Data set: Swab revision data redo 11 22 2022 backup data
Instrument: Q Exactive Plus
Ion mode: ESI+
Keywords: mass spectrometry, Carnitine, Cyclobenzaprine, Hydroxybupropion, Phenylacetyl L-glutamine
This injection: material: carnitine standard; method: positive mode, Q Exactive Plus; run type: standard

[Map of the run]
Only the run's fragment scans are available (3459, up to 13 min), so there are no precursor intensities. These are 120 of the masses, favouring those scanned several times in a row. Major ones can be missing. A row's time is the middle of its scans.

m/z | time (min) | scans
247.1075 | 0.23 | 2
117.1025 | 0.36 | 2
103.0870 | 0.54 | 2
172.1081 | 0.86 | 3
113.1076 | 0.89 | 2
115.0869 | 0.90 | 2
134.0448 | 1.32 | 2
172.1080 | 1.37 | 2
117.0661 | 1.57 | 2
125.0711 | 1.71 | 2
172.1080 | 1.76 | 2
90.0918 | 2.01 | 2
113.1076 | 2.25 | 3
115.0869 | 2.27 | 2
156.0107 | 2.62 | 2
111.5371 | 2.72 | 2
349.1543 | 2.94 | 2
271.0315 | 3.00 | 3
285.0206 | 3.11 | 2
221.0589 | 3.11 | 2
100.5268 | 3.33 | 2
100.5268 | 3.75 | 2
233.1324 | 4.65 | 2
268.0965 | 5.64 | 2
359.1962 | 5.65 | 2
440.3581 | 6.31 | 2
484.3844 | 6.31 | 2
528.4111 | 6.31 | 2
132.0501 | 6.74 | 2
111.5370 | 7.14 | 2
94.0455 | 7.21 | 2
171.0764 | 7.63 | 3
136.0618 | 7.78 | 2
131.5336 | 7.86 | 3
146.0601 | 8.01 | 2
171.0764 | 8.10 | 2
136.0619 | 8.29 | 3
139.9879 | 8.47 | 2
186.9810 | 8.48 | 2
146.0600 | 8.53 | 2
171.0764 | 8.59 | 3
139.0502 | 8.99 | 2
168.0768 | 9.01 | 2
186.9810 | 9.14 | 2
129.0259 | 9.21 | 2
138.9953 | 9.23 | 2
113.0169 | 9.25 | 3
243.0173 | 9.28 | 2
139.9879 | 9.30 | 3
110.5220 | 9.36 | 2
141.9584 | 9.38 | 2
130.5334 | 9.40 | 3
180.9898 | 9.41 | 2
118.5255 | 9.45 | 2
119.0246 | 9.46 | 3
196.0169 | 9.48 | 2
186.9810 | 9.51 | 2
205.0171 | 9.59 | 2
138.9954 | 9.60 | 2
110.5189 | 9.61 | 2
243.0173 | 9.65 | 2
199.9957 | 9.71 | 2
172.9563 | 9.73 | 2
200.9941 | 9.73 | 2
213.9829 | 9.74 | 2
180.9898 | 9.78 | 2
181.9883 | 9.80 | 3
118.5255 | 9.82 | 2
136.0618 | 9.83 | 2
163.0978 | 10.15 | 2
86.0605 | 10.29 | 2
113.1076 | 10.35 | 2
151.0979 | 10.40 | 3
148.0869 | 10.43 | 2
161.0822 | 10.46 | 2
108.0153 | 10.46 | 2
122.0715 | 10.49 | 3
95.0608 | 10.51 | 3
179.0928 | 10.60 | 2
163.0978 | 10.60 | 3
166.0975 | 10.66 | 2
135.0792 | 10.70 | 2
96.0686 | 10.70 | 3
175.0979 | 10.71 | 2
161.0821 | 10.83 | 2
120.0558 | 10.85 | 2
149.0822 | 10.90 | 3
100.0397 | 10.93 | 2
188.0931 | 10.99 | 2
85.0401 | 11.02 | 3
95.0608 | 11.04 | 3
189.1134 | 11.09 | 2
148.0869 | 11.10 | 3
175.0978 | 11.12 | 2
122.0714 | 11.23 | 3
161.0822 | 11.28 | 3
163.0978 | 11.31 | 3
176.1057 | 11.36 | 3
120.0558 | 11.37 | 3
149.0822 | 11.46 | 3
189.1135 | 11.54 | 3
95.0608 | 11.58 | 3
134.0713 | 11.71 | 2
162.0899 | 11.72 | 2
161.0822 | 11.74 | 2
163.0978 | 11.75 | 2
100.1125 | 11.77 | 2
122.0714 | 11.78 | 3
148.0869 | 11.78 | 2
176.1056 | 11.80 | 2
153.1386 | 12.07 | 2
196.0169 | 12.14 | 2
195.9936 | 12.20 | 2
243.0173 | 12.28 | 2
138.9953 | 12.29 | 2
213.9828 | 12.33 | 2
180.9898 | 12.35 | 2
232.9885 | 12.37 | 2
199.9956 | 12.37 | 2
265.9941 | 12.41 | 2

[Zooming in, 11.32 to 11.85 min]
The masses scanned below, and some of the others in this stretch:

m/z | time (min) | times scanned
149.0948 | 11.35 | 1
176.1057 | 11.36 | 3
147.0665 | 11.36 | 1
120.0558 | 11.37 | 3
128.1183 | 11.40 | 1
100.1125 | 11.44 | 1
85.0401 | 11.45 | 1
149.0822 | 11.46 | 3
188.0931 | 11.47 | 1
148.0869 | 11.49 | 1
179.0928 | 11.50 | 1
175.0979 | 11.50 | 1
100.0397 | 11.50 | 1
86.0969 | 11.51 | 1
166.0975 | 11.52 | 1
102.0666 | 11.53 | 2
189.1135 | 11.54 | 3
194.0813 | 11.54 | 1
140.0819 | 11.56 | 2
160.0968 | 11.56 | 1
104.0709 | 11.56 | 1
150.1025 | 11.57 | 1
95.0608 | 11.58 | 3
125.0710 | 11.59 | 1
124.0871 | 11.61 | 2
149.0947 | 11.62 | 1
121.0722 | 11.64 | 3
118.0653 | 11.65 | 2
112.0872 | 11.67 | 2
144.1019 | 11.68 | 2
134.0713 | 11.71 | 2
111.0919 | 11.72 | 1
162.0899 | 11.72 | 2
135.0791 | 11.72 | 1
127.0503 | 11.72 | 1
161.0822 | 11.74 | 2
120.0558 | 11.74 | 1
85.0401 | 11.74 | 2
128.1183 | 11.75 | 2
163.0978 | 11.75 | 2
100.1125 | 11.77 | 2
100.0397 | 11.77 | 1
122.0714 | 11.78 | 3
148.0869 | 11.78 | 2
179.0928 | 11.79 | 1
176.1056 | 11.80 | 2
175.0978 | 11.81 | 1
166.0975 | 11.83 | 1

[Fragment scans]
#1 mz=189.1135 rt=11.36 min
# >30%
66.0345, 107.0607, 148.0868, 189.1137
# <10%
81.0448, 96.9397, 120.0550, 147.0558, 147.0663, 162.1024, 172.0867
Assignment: Composition C10H13N4+; not identified further. (p = 1.00).
Annotated peaks: 66.0345: C4H4N+; 81.0448: C4H5N2+; 107.0607: C6H7N2+; 120.0550: C6H6N3+; 147.0663: C7H7N4+; 148.0868: C8H10N3+; 162.1024: C9H12N3+; 172.0867: C10H10N3+; 189.1137: C10H13N4+ precursor

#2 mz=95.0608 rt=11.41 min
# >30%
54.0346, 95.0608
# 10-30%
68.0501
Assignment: Composition C5H7N2+; not identified further. (p = 1.00).
Annotated peaks: 54.0346: C3H4N+; 68.0501: C4H6N+; 95.0608: C5H7N2+ precursor

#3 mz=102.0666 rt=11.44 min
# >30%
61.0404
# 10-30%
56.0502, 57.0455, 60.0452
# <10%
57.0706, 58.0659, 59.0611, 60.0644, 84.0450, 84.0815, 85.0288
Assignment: Best ion formula, uncertain: C3H8N3O+. (p = 0.84).
Annotated peaks: 57.0455: C2H5N2+; 59.0611: C2H7N2+; 60.0452: C2H6NO+

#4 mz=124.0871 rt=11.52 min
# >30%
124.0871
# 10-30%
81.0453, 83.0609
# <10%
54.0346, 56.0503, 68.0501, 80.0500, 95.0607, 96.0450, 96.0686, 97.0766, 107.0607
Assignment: Composition C6H10N3+; not identified further. (p = 1.00).
Annotated peaks: 54.0346: C3H4N+; 56.0503: C3H6N+; 68.0501: C4H6N+; 80.0500: C5H6N+; 81.0453: C4H5N2+; 83.0609: C4H7N2+; 95.0607: C5H7N2+; 97.0766: C5H9N2+; 107.0607: C6H7N2+; 124.0871: C6H10N3+ precursor

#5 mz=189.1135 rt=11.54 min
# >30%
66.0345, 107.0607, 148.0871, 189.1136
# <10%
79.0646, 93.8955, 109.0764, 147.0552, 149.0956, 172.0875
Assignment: Composition C10H13N4+; not identified further. (p = 1.00).
Annotated peaks: 66.0345: C4H4N+; 107.0607: C6H7N2+; 109.0764: C6H9N2+; 148.0871: C8H10N3+; 172.0875: C10H10N3+; 189.1136: C10H13N4+ precursor

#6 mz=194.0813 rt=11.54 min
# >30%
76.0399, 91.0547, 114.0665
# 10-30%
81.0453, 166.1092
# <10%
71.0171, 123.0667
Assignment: Likely Phenylacetylglycine, O=C(O)CNC(=O)Cc1ccccc1 (C10H11NO3, [M+H]+). (p = 0.75). Likely class: Carboxylic acids and derivatives.
Possible structures for C10H11NO3 [M+H]+ (probability): Phenylacetylglycine, O=C(O)CNC(=O)Cc1ccccc1 0.75; not listed 0.25
Annotated peaks: 76.0399: C2H6NO2+; 91.0547: C7H7+ benzyl/tropylium

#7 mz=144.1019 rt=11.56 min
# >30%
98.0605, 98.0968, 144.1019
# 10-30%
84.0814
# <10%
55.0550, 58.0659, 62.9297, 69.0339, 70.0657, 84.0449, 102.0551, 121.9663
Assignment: Composition C7H14NO2+; not identified further. This scan alone may not settle the call. (p = 0.97).
Annotated peaks: 55.0550: C4H7+; 58.0659: C3H8N+; 69.0339: C4H5O+; 70.0657: C4H8N+; 84.0449: C4H6NO+; 84.0814: C5H10N+; 98.0605: C5H8NO+; 98.0968: C6H12N+; 102.0551: C4H8NO2+; 144.1019: C7H14NO2+ precursor

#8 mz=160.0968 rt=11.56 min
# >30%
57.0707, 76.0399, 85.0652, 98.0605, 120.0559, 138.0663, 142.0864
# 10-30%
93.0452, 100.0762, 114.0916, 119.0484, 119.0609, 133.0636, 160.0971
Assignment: Likely formula C7H13NO3 ([M+H]+, ion C7H14NO3+). (p = 0.98).
Annotated peaks: 57.0707: C4H9+; 76.0399: C2H6NO2+; 85.0652: C5H9O+; 98.0605: C5H8NO+; 100.0762: C5H10NO+; 114.0916: C6H12NO+; 142.0864: C7H12NO2+; 160.0971: C7H14NO3+ precursor

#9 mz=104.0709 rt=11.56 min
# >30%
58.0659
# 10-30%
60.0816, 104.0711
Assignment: Likely formula C4H9NO2 ([M+H]+, ion C4H10NO2+). (p = 0.91). Likely class: Carboxylic acids and derivatives.
Annotated peaks: 58.0659: C3H8N+; 60.0816: C3H10N+; 104.0711: C4H10NO2+ precursor

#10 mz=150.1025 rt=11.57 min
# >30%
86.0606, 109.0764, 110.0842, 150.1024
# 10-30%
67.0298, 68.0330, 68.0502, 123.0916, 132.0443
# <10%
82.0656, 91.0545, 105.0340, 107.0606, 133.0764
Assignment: Composition C8H12N3+; not identified further. (p = 0.99).
Annotated peaks: 67.0298: C3H3N2+; 68.0502: C4H6N+; 82.0656: C5H8N+; 91.0545: C7H7+; 107.0606: C6H7N2+; 109.0764: C6H9N2+; 123.0916: C7H11N2+; 133.0764: C8H9N2+; 150.1024: C8H12N3+ precursor

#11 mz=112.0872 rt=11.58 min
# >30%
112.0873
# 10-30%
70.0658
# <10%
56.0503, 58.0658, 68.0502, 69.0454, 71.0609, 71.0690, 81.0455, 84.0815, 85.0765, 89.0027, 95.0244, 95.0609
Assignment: Composition C5H10N3+; not identified further. (p = 1.00).
Annotated peaks: 56.0503: C3H6N+; 58.0658: C3H8N+; 68.0502: C4H6N+; 69.0454: C3H5N2+; 70.0658: C4H8N+; 71.0609: C3H7N2+; 81.0455: C4H5N2+; 85.0765: C4H9N2+; 95.0609: C5H7N2+; 112.0873: C5H10N3+ precursor

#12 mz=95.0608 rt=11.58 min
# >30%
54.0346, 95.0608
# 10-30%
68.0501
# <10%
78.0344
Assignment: Composition C5H7N2+; not identified further. (p = 1.00).
Annotated peaks: 54.0346: C3H4N+; 68.0501: C4H6N+; 78.0344: C5H4N+; 95.0608: C5H7N2+ precursor

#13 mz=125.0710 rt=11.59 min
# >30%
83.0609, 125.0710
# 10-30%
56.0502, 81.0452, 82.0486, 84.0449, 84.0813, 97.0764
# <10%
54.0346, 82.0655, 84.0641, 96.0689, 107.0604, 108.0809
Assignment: Likely formula C6H8N2O ([M+H]+, ion C6H9N2O+). (p = 0.83).
Annotated peaks: 54.0346: C3H4N+; 56.0502: C3H6N+; 81.0452: C4H5N2+; 82.0655: C5H8N+; 83.0609: C4H7N2+; 84.0449: C4H6NO+; 97.0764: C5H9N2+; 107.0604: C6H7N2+; 125.0710: C6H9N2O+ precursor

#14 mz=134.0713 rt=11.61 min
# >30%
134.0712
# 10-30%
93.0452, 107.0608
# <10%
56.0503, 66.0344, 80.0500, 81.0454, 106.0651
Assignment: Composition C7H8N3+; not identified further. (p = 1.00).
Annotated peaks: 56.0503: C3H6N+; 66.0344: C4H4N+; 80.0500: C5H6N+; 81.0454: C4H5N2+; 93.0452: C5H5N2+; 107.0608: C6H7N2+; 134.0712: C7H8N3+ precursor

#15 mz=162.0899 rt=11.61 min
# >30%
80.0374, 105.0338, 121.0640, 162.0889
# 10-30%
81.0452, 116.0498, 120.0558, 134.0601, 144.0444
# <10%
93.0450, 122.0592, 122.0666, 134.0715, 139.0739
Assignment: By mass alone: 116.0498 C8H6N+, 93.0450 C5H5N2+. No formula scored well. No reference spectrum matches.

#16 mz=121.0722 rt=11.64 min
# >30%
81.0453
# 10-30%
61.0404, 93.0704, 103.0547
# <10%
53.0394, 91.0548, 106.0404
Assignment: No formula scored well. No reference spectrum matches.

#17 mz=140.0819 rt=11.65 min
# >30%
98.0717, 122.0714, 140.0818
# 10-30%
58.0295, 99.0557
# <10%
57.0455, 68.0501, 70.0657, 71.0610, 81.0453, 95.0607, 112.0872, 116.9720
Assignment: Likely formula C6H9N3O ([M+H]+, ion C6H10N3O+). (p = 0.84).
Annotated peaks: 57.0455: C2H5N2+; 58.0295: C2H4NO+; 68.0501: C4H6N+; 70.0657: C4H8N+; 71.0610: C3H7N2+; 81.0453: C4H5N2+; 95.0607: C5H7N2+; 98.0717: C4H8N3+; 99.0557: C4H7N2O+; 112.0872: C5H10N3+; 122.0714: C6H8N3+; 140.0818: C6H10N3O+ precursor

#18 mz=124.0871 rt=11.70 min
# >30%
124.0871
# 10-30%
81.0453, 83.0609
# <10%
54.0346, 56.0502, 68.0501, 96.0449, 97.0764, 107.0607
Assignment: Composition C6H10N3+; not identified further. (p = 1.00).
Annotated peaks: 54.0346: C3H4N+; 56.0502: C3H6N+; 68.0501: C4H6N+; 81.0453: C4H5N2+; 83.0609: C4H7N2+; 97.0764: C5H9N2+; 107.0607: C6H7N2+; 124.0871: C6H10N3+ precursor

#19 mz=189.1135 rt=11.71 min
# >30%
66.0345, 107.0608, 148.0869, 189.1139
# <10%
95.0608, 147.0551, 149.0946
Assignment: Composition C10H13N4+; not identified further. (p = 1.00).
Annotated peaks: 66.0345: C4H4N+; 95.0608: C5H7N2+; 107.0608: C6H7N2+; 148.0869: C8H10N3+; 189.1139: C10H13N4+ precursor

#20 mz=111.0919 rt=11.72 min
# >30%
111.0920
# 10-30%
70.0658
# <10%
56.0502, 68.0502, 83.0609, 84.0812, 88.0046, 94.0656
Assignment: Composition C6H11N2+; not identified further. (p = 1.00).
Annotated peaks: 56.0502: C3H6N+; 68.0502: C4H6N+; 70.0658: C4H8N+; 83.0609: C4H7N2+; 84.0812: C5H10N+; 94.0656: C6H8N+; 111.0920: C6H11N2+ precursor

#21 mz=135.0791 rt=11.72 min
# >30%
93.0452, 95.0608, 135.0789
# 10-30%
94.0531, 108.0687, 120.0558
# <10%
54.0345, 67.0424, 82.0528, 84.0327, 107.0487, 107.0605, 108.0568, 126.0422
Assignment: Mass differences fit HCN to 108.0687. By mass alone: 107.0605 C6H7N2+, 95.0608 C5H7N2+. No formula scored well. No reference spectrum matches.

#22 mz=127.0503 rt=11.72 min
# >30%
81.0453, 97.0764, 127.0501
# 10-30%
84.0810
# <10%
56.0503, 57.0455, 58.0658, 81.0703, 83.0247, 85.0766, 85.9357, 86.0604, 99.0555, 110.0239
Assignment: Likely formula C5H6N2O2 ([M+H]+, ion C5H7N2O2+). (p = 0.97).
Possible structures for C5H6N2O2 [M+H]+ (probability): 4-imidazoleacetic acid, O=C(O)Cc1cnc[nH]1 0.34; not listed 0.66
Annotated peaks: 56.0503: C3H6N+; 57.0455: C2H5N2+; 81.0453: C4H5N2+; 83.0247: C3H3N2O+; 99.0555: C4H7N2O+; 110.0239: C5H4NO2+; 127.0501: C5H7N2O2+ precursor

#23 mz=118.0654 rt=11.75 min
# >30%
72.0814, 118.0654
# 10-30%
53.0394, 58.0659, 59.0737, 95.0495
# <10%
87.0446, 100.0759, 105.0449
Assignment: Composition C8H8N+; not identified further.

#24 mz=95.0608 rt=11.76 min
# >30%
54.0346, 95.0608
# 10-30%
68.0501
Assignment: Composition C5H7N2+; not identified further. (p = 1.00).
Annotated peaks: 54.0346: C3H4N+; 68.0501: C4H6N+; 95.0608: C5H7N2+ precursor

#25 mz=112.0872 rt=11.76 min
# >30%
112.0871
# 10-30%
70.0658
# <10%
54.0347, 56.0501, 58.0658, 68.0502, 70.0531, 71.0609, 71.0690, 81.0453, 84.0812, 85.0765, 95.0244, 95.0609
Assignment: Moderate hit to Betazole, c1(CCN)cc[nH]n1; C5H9N3 as [M+H]+. The formula is firmer than the structure. Class: Organoheterocyclic compounds / Azoles.
Annotated peaks: 68.0502: C4H6N+; 70.0658: C4H8N+; 71.0609: C3H7N2+; 85.0765: C4H9N2+; 95.0609: C5H7N2+; 112.0871: C5H10N3+ precursor

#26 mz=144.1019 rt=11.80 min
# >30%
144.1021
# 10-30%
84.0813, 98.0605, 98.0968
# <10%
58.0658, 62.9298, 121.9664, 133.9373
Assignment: Composition C7H14NO2+; not identified further. (p = 1.00).
Annotated peaks: 58.0658: C3H8N+; 84.0813: C5H10N+; 98.0605: C5H8NO+; 98.0968: C6H12N+; 144.1021: C7H14NO2+ precursor

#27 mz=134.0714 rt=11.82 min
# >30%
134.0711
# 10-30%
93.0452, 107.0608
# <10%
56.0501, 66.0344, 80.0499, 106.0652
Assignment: Composition C7H8N3+; not identified further. (p = 1.00).
Annotated peaks: 56.0501: C3H6N+; 66.0344: C4H4N+; 80.0499: C5H6N+; 93.0452: C5H5N2+; 107.0608: C6H7N2+; 134.0711: C7H8N3+ precursor

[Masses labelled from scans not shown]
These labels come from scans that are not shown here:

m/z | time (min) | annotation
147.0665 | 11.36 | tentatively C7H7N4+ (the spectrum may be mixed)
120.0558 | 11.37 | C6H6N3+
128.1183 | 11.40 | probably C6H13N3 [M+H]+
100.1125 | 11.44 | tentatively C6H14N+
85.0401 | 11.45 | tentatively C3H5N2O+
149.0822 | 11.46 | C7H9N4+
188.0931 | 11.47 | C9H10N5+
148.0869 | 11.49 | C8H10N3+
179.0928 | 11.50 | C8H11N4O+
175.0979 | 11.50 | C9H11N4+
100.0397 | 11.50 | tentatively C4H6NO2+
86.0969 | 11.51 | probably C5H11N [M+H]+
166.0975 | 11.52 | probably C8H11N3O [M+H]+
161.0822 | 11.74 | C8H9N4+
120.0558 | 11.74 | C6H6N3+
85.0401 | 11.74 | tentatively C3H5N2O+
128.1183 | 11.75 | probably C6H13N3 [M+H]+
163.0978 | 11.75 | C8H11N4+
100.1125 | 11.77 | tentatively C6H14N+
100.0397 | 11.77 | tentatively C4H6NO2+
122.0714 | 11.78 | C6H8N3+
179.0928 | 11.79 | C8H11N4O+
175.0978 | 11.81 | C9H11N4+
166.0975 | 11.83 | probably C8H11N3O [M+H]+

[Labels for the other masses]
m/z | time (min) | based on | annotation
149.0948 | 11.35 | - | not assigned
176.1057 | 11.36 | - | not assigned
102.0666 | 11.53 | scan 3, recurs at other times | tentatively C3H8N3O+ (perhaps background, or a peak's tail)
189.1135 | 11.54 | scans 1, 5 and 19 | C10H13N4+
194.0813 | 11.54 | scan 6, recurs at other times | likely Phenylacetylglycine, C10H11NO3 [M+H]+ (perhaps background, or a peak's tail)
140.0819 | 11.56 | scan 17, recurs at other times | probably C6H9N3O [M+H]+ (perhaps background, or a peak's tail)
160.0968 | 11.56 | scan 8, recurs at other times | probably C7H13NO3 [M+H]+ (perhaps background, or a peak's tail)
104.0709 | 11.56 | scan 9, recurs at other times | probably C4H9NO2 [M+H]+ (perhaps background, or a peak's tail)
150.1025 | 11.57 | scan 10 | C8H12N3+
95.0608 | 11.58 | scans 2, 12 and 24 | C5H7N2+
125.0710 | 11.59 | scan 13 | probably C6H8N2O [M+H]+
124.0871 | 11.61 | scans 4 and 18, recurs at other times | C6H10N3+ (perhaps background, or a peak's tail)
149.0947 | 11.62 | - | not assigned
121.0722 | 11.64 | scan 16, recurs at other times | not assigned (perhaps background, or a peak's tail)
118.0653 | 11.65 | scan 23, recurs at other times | probably C8H8N+ (perhaps background, or a peak's tail)
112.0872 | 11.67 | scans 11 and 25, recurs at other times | tentatively Betazole or an isomer, C5H9N3 [M+H]+ (perhaps background, or a peak's tail)
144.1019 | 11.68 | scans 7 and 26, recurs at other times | probably C7H14NO2+ (perhaps background, or a peak's tail)
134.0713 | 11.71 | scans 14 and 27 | C7H8N3+
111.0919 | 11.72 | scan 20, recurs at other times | C6H11N2+ (perhaps background, or a peak's tail)
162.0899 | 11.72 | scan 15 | not assigned
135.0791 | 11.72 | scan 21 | not assigned
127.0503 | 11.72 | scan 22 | probably C5H6N2O2 [M+H]+
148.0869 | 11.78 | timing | probably [M+H-H2O]+ of the molecule that gives 166.0975 (C8H11N3O)
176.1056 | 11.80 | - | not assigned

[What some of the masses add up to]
- At 11.83 min, 2 masses probably come from one molecule, C8H11N3O: 166.0975 [M+H]+ and 148.0869 [M+H-H2O]+.